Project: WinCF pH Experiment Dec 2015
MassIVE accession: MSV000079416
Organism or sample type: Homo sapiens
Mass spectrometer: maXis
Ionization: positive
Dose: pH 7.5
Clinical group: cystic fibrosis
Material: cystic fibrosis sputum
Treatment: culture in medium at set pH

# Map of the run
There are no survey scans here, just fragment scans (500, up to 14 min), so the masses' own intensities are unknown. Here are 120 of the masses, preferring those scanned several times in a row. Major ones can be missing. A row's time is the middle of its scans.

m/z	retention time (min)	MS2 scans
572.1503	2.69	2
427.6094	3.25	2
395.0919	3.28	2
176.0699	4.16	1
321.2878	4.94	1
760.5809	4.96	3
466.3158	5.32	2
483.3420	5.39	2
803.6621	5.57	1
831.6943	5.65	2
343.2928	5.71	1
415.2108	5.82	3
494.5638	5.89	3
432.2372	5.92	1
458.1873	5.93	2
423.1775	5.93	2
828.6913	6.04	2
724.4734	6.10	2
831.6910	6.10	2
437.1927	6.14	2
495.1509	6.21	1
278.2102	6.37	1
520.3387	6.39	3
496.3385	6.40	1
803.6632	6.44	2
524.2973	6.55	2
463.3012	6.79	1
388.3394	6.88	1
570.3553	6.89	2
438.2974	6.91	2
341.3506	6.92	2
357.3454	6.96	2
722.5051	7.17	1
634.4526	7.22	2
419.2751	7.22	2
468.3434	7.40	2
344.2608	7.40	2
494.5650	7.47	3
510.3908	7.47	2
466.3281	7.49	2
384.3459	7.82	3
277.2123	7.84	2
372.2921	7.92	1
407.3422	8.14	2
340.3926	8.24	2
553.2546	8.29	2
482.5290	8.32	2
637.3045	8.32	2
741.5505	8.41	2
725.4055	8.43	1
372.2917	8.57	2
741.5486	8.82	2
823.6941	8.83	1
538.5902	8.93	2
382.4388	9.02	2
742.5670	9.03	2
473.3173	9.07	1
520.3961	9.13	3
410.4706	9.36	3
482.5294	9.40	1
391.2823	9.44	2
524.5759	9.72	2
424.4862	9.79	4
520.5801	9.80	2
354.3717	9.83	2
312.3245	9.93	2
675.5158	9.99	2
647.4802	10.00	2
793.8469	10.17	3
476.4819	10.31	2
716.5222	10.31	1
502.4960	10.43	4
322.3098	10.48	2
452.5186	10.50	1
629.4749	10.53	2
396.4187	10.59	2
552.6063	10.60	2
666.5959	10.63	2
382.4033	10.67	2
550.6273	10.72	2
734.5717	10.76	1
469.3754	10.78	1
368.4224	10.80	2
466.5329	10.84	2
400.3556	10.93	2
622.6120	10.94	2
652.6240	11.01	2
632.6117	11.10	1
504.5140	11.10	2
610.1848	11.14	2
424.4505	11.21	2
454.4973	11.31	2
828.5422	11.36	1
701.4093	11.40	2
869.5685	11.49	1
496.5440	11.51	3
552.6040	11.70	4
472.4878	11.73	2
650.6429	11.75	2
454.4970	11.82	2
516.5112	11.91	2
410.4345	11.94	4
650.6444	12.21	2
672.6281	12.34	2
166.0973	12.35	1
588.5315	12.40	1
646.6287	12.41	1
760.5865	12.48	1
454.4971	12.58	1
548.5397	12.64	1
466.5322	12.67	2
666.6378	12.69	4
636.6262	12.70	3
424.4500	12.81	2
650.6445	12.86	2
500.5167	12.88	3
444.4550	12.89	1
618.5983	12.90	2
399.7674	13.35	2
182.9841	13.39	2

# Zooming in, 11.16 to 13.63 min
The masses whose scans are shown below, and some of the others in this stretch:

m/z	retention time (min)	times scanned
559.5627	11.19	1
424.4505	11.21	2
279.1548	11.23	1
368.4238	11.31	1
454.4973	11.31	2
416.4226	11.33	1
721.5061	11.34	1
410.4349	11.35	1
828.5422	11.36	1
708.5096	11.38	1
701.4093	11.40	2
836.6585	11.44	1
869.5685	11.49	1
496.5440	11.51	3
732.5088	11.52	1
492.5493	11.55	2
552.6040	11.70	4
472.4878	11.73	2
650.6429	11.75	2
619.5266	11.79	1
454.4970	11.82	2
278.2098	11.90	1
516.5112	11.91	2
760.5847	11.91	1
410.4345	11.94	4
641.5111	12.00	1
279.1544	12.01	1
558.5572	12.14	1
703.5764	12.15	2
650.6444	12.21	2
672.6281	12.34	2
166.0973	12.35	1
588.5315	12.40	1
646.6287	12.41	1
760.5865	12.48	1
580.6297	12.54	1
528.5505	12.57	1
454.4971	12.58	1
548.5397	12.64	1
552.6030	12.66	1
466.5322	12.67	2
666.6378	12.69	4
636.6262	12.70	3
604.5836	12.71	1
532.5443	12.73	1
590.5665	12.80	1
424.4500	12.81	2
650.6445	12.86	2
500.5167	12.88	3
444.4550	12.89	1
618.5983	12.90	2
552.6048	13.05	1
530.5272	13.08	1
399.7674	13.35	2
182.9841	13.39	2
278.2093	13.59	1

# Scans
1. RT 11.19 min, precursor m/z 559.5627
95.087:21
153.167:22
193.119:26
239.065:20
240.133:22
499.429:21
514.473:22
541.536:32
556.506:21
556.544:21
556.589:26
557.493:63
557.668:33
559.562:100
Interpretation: No formula scored well. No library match.

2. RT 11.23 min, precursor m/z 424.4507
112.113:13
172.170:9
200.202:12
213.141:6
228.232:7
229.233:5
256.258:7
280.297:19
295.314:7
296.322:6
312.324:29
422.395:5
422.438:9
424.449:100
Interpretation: Small ions: 172.170 C10H22NO+, 112.113 C7H14N+. Candidate ion formulas, none certain: C28H58NO+ 0.42. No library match.

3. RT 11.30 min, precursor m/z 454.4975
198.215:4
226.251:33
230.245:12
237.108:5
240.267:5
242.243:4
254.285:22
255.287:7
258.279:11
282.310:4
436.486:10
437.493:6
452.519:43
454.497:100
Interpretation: Ion C30H64NO+, likely [M+H]+ of C30H63NO; structure open. This scan alone may not settle the call.
Annotated peaks:
454.497 = C30H64NO+ precursor
436.486 = C30H62N+
258.279 = C16H36NO+
254.285 = C17H36N+
240.267 = C16H34N+
226.251 = C15H32N+
Candidates for C30H63NO [M+H]+, with the chance of each:
0.20 N-tetradecylhexadecan-1-amine oxide, CCCCCCCCCCCCCCCC[NH+]([O-])CCCCCCCCCCCCCC
0.09 N-ethyl-N-tetradecyltetradecan-1-amine oxide, CCCCCCCCCCCCCC[N+]([O-])(CC)CCCCCCCCCCCCCC
0.71 something else

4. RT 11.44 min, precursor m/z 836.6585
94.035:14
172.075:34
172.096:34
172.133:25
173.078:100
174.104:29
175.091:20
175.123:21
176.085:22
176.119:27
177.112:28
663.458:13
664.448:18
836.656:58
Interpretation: Small ions: 172.133 C9H18NO2+. No formula scored well. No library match.

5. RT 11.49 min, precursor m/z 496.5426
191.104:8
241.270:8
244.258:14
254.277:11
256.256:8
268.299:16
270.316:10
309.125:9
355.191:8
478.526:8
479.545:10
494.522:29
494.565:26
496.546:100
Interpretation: Best ion formula, uncertain: C33H70NO+.

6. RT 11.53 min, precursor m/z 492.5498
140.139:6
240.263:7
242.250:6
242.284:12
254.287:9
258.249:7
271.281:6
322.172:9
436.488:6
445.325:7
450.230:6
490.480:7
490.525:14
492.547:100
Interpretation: Best ion formula, uncertain: C34H70N+. May be an in-source fragment.

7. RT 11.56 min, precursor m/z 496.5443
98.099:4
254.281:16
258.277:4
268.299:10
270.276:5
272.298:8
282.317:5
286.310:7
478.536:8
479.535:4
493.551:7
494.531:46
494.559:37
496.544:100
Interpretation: Best ion formula, uncertain: C33H70NO+. This scan alone may not settle the call.

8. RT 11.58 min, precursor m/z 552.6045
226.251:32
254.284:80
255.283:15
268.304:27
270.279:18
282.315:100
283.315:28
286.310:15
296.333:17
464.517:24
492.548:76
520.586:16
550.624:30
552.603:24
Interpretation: Best ion formula, uncertain: C37H78NO+.
Annotated peaks:
552.603 = C37H78NO+ precursor
492.548 = C34H70N+
464.517 = C32H66N+
286.310 = C18H40NO+
282.315 = C19H40N+
270.279 = C17H36NO+
254.284 = C17H36N+
226.251 = C15H32N+

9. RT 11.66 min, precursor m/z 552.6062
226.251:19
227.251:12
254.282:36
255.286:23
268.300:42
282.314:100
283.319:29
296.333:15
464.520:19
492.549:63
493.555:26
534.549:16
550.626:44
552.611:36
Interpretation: Best ion formula, uncertain: C37H78NO+.
Annotated peaks:
552.611 = C37H78NO+ precursor
492.549 = C34H70N+
464.520 = C32H66N+
282.314 = C19H40N+
268.300 = C18H38N+
254.282 = C17H36N+
226.251 = C15H32N+

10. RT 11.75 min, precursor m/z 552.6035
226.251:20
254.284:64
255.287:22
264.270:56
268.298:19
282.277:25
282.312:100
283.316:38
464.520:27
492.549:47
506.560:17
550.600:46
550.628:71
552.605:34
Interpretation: Best ion formula, uncertain: C37H78NO+. This scan alone may not settle the call.

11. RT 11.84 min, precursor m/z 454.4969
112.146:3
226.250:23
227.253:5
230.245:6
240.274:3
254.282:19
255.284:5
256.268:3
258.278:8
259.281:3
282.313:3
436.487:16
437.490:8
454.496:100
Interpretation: Ion C30H64NO+, likely [M+H]+ of C30H63NO; structure open. Class: Organonitrogen compounds.
Annotated peaks:
454.496 = C30H64NO+ precursor
436.487 = C30H62N+
282.313 = C19H40N+
258.278 = C16H36NO+
254.282 = C17H36N+
230.245 = C14H32NO+
226.250 = C15H32N+
Candidates for C30H63NO [M+H]+, with the chance of each:
0.27 N-tetradecylhexadecan-1-amine oxide, CCCCCCCCCCCCCCCC[NH+]([O-])CCCCCCCCCCCCCC
0.03 CCCCCCCCCCCCCCCCCC[NH+]([O-])CCCCCCCCCCCC (in silico)
0.70 something else

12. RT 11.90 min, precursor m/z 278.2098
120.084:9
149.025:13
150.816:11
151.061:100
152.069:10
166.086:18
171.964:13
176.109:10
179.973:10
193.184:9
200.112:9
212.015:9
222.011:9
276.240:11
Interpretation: Tentatively 2-Ethylhexyl 4-(dimethylamino)benzoate, CCCCC(CC)COC(=O)c1ccc(N(C)C)cc1 (C17H27NO2, [M+H]+). Class: Benzene and substituted derivatives.
Annotated peaks:
166.086 = C9H12NO2+
151.061 = C8H9NO2+•
Candidates for C17H27NO2 [M+H]+, with the chance of each:
0.56 2-Ethylhexyl 4-(dimethylamino)benzoate, CCCCC(CC)COC(=O)c1ccc(N(C)C)cc1
0.11 Terbucarb, CNC(=O)Oc1c(C(C)(C)C)cc(C)cc1C(C)(C)C
0.33 something else

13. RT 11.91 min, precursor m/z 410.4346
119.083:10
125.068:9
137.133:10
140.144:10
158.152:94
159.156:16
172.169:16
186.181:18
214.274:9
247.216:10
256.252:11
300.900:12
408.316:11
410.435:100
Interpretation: Best ion formula, uncertain: C27H56NO+. This scan alone may not settle the call. Much of the strong signal is not assigned to this ion.

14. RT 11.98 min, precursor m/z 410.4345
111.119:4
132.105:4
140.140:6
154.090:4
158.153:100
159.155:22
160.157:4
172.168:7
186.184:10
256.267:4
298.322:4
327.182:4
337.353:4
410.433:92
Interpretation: Best ion formula, uncertain: C27H56NO+. This scan alone may not settle the call.
Annotated peaks:
410.433 = C27H56NO+ precursor
186.184 = C11H24NO+
158.153 = C9H20NO+
Candidates for C27H55NO [M+H]+, with the chance of each:
0.24 N-octadecylnonanamide, CCCCCCCCCCCCCCCCCCNC(=O)CCCCCCCC
0.76 something else

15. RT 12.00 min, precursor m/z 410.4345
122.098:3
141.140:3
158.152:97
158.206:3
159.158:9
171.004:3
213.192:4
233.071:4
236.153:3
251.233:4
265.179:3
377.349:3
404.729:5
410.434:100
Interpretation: Best ion formula, uncertain: C27H56NO+. This scan alone may not settle the call.
Annotated peaks:
410.434 = C27H56NO+ precursor
158.152 = C9H20NO+
Candidates for C27H55NO [M+H]+, with the chance of each:
0.24 N-octadecylnonanamide, CCCCCCCCCCCCCCCCCCNC(=O)CCCCCCCC
0.76 something else

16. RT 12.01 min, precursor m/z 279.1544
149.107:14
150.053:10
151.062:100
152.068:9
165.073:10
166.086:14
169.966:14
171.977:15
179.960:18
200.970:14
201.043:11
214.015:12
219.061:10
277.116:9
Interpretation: No formula scored well. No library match.

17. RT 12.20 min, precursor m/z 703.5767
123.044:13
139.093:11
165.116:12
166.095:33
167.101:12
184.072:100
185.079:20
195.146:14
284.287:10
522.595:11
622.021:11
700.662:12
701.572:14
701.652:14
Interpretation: Small ions: 123.044 C7H7O2+. No formula scored well. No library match.

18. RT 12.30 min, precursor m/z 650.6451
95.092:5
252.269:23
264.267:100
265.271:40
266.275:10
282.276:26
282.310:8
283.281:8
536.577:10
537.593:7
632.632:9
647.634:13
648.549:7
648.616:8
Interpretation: A weak lead: Cer 42:1;O2, C42H83NO3, [M+H]+.
Annotated peaks:
632.632 = C42H82NO2+
537.593 = C37H77O+
536.577 = C36H74NO+
282.276 = C18H36NO+
264.267 = C18H34N+
252.269 = C17H34N+

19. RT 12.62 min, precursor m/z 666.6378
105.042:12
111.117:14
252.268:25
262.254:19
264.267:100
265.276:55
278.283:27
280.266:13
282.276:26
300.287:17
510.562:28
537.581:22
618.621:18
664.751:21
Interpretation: Likely the lipid Cer 42:1;O3 (C42H83NO4, [M+H]+).
Annotated peaks:
510.562 = C34H72NO+
300.287 = C18H38NO2+
282.276 = C18H36NO+
278.283 = C19H36N+
264.267 = C18H34N+
262.254 = C18H32N+
252.268 = C17H34N+
111.117 = C8H15+

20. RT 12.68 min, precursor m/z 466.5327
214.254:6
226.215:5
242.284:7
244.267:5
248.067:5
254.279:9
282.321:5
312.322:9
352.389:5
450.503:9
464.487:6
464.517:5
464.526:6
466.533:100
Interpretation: Best ion formula, uncertain: C32H68N+.

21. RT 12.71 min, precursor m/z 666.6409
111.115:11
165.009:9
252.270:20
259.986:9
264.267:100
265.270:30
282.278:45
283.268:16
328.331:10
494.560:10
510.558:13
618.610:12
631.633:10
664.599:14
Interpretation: Best ion formula, uncertain: C42H84NO4+. This scan alone may not settle the call.
Annotated peaks:
510.558 = C34H72NO+
282.278 = C18H36NO+
264.267 = C18H34N+

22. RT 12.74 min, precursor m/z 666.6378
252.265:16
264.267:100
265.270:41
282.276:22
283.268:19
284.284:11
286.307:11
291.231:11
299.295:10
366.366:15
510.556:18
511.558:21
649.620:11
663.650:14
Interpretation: Likely the lipid Cer 42:1;O3 (C42H83NO4, [M+H]+).

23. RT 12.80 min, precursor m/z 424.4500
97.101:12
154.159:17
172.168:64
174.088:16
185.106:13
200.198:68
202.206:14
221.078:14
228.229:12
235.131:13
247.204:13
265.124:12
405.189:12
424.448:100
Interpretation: Best ion formula, uncertain: C28H58NO+. This scan alone may not settle the call.

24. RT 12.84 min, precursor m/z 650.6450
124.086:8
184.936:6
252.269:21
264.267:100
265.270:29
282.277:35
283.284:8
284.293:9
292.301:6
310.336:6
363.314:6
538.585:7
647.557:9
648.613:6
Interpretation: A weak lead: Cer 42:1;O2, C42H83NO3, [M+H]+.
Annotated peaks:
284.293 = C18H38NO+
282.277 = C18H36NO+
264.267 = C18H34N+
252.269 = C17H34N+

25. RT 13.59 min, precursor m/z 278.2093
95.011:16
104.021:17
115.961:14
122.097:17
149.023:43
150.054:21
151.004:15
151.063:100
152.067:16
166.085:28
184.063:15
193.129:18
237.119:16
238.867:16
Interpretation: [M+H]+ of C17H27NO2; a weak lead is 2-Ethylhexyl 4-(dimethylamino)benzoate, CCCCC(CC)COC(=O)c1ccc(N(C)C)cc1 or something close to it. Much of the strong signal is not assigned to this ion.

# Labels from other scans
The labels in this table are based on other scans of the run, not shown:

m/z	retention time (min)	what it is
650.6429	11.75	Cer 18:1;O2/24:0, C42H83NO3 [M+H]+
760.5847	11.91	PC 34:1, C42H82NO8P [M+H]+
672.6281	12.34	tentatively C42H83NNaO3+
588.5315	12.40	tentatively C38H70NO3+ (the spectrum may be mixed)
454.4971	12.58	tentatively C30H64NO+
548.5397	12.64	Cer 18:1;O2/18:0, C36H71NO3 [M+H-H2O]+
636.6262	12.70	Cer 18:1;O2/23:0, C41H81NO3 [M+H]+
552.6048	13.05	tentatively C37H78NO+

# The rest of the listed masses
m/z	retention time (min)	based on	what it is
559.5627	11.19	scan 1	unassigned
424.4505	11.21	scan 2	unassigned
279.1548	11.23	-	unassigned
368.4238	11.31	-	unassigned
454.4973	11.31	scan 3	probably C30H63NO [M+H]+
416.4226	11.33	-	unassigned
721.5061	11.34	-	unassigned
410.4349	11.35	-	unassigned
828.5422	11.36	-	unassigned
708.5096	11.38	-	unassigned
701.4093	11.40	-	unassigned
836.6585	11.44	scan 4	unassigned
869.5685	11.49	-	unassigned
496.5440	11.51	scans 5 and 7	tentatively C33H70NO+
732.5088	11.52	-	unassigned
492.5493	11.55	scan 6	tentatively C34H70N+
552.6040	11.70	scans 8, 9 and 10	tentatively C37H78NO+
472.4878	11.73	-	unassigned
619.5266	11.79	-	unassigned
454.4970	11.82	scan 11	probably C30H63NO [M+H]+
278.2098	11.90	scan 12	tentatively 2-Ethylhexyl 4-(dimethylamino)benzoate, C17H27NO2 [M+H]+
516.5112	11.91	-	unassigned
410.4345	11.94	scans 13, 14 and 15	tentatively C27H56NO+ (the spectrum may be mixed)
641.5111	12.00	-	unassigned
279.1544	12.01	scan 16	unassigned
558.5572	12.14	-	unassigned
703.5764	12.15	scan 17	unassigned
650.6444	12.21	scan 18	tentatively Cer 42:1;O2, C42H83NO3 [M+H]+
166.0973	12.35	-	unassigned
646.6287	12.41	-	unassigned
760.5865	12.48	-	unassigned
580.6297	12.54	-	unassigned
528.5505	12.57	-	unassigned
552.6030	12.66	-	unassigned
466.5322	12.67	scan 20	tentatively C32H68N+
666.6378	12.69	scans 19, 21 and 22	likely Cer 42:1;O3, C42H83NO4 [M+H]+
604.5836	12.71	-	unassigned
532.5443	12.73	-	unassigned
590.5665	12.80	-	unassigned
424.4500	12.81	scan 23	tentatively C28H58NO+
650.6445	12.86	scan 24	tentatively Cer 42:1;O2, C42H83NO3 [M+H]+
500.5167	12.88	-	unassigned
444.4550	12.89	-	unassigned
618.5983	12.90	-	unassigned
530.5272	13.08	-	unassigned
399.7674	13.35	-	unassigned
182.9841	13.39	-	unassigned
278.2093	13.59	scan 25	tentatively 2-Ethylhexyl 4-(dimethylamino)benzoate or an isomer, C17H27NO2 [M+H]+ (the spectrum may be mixed)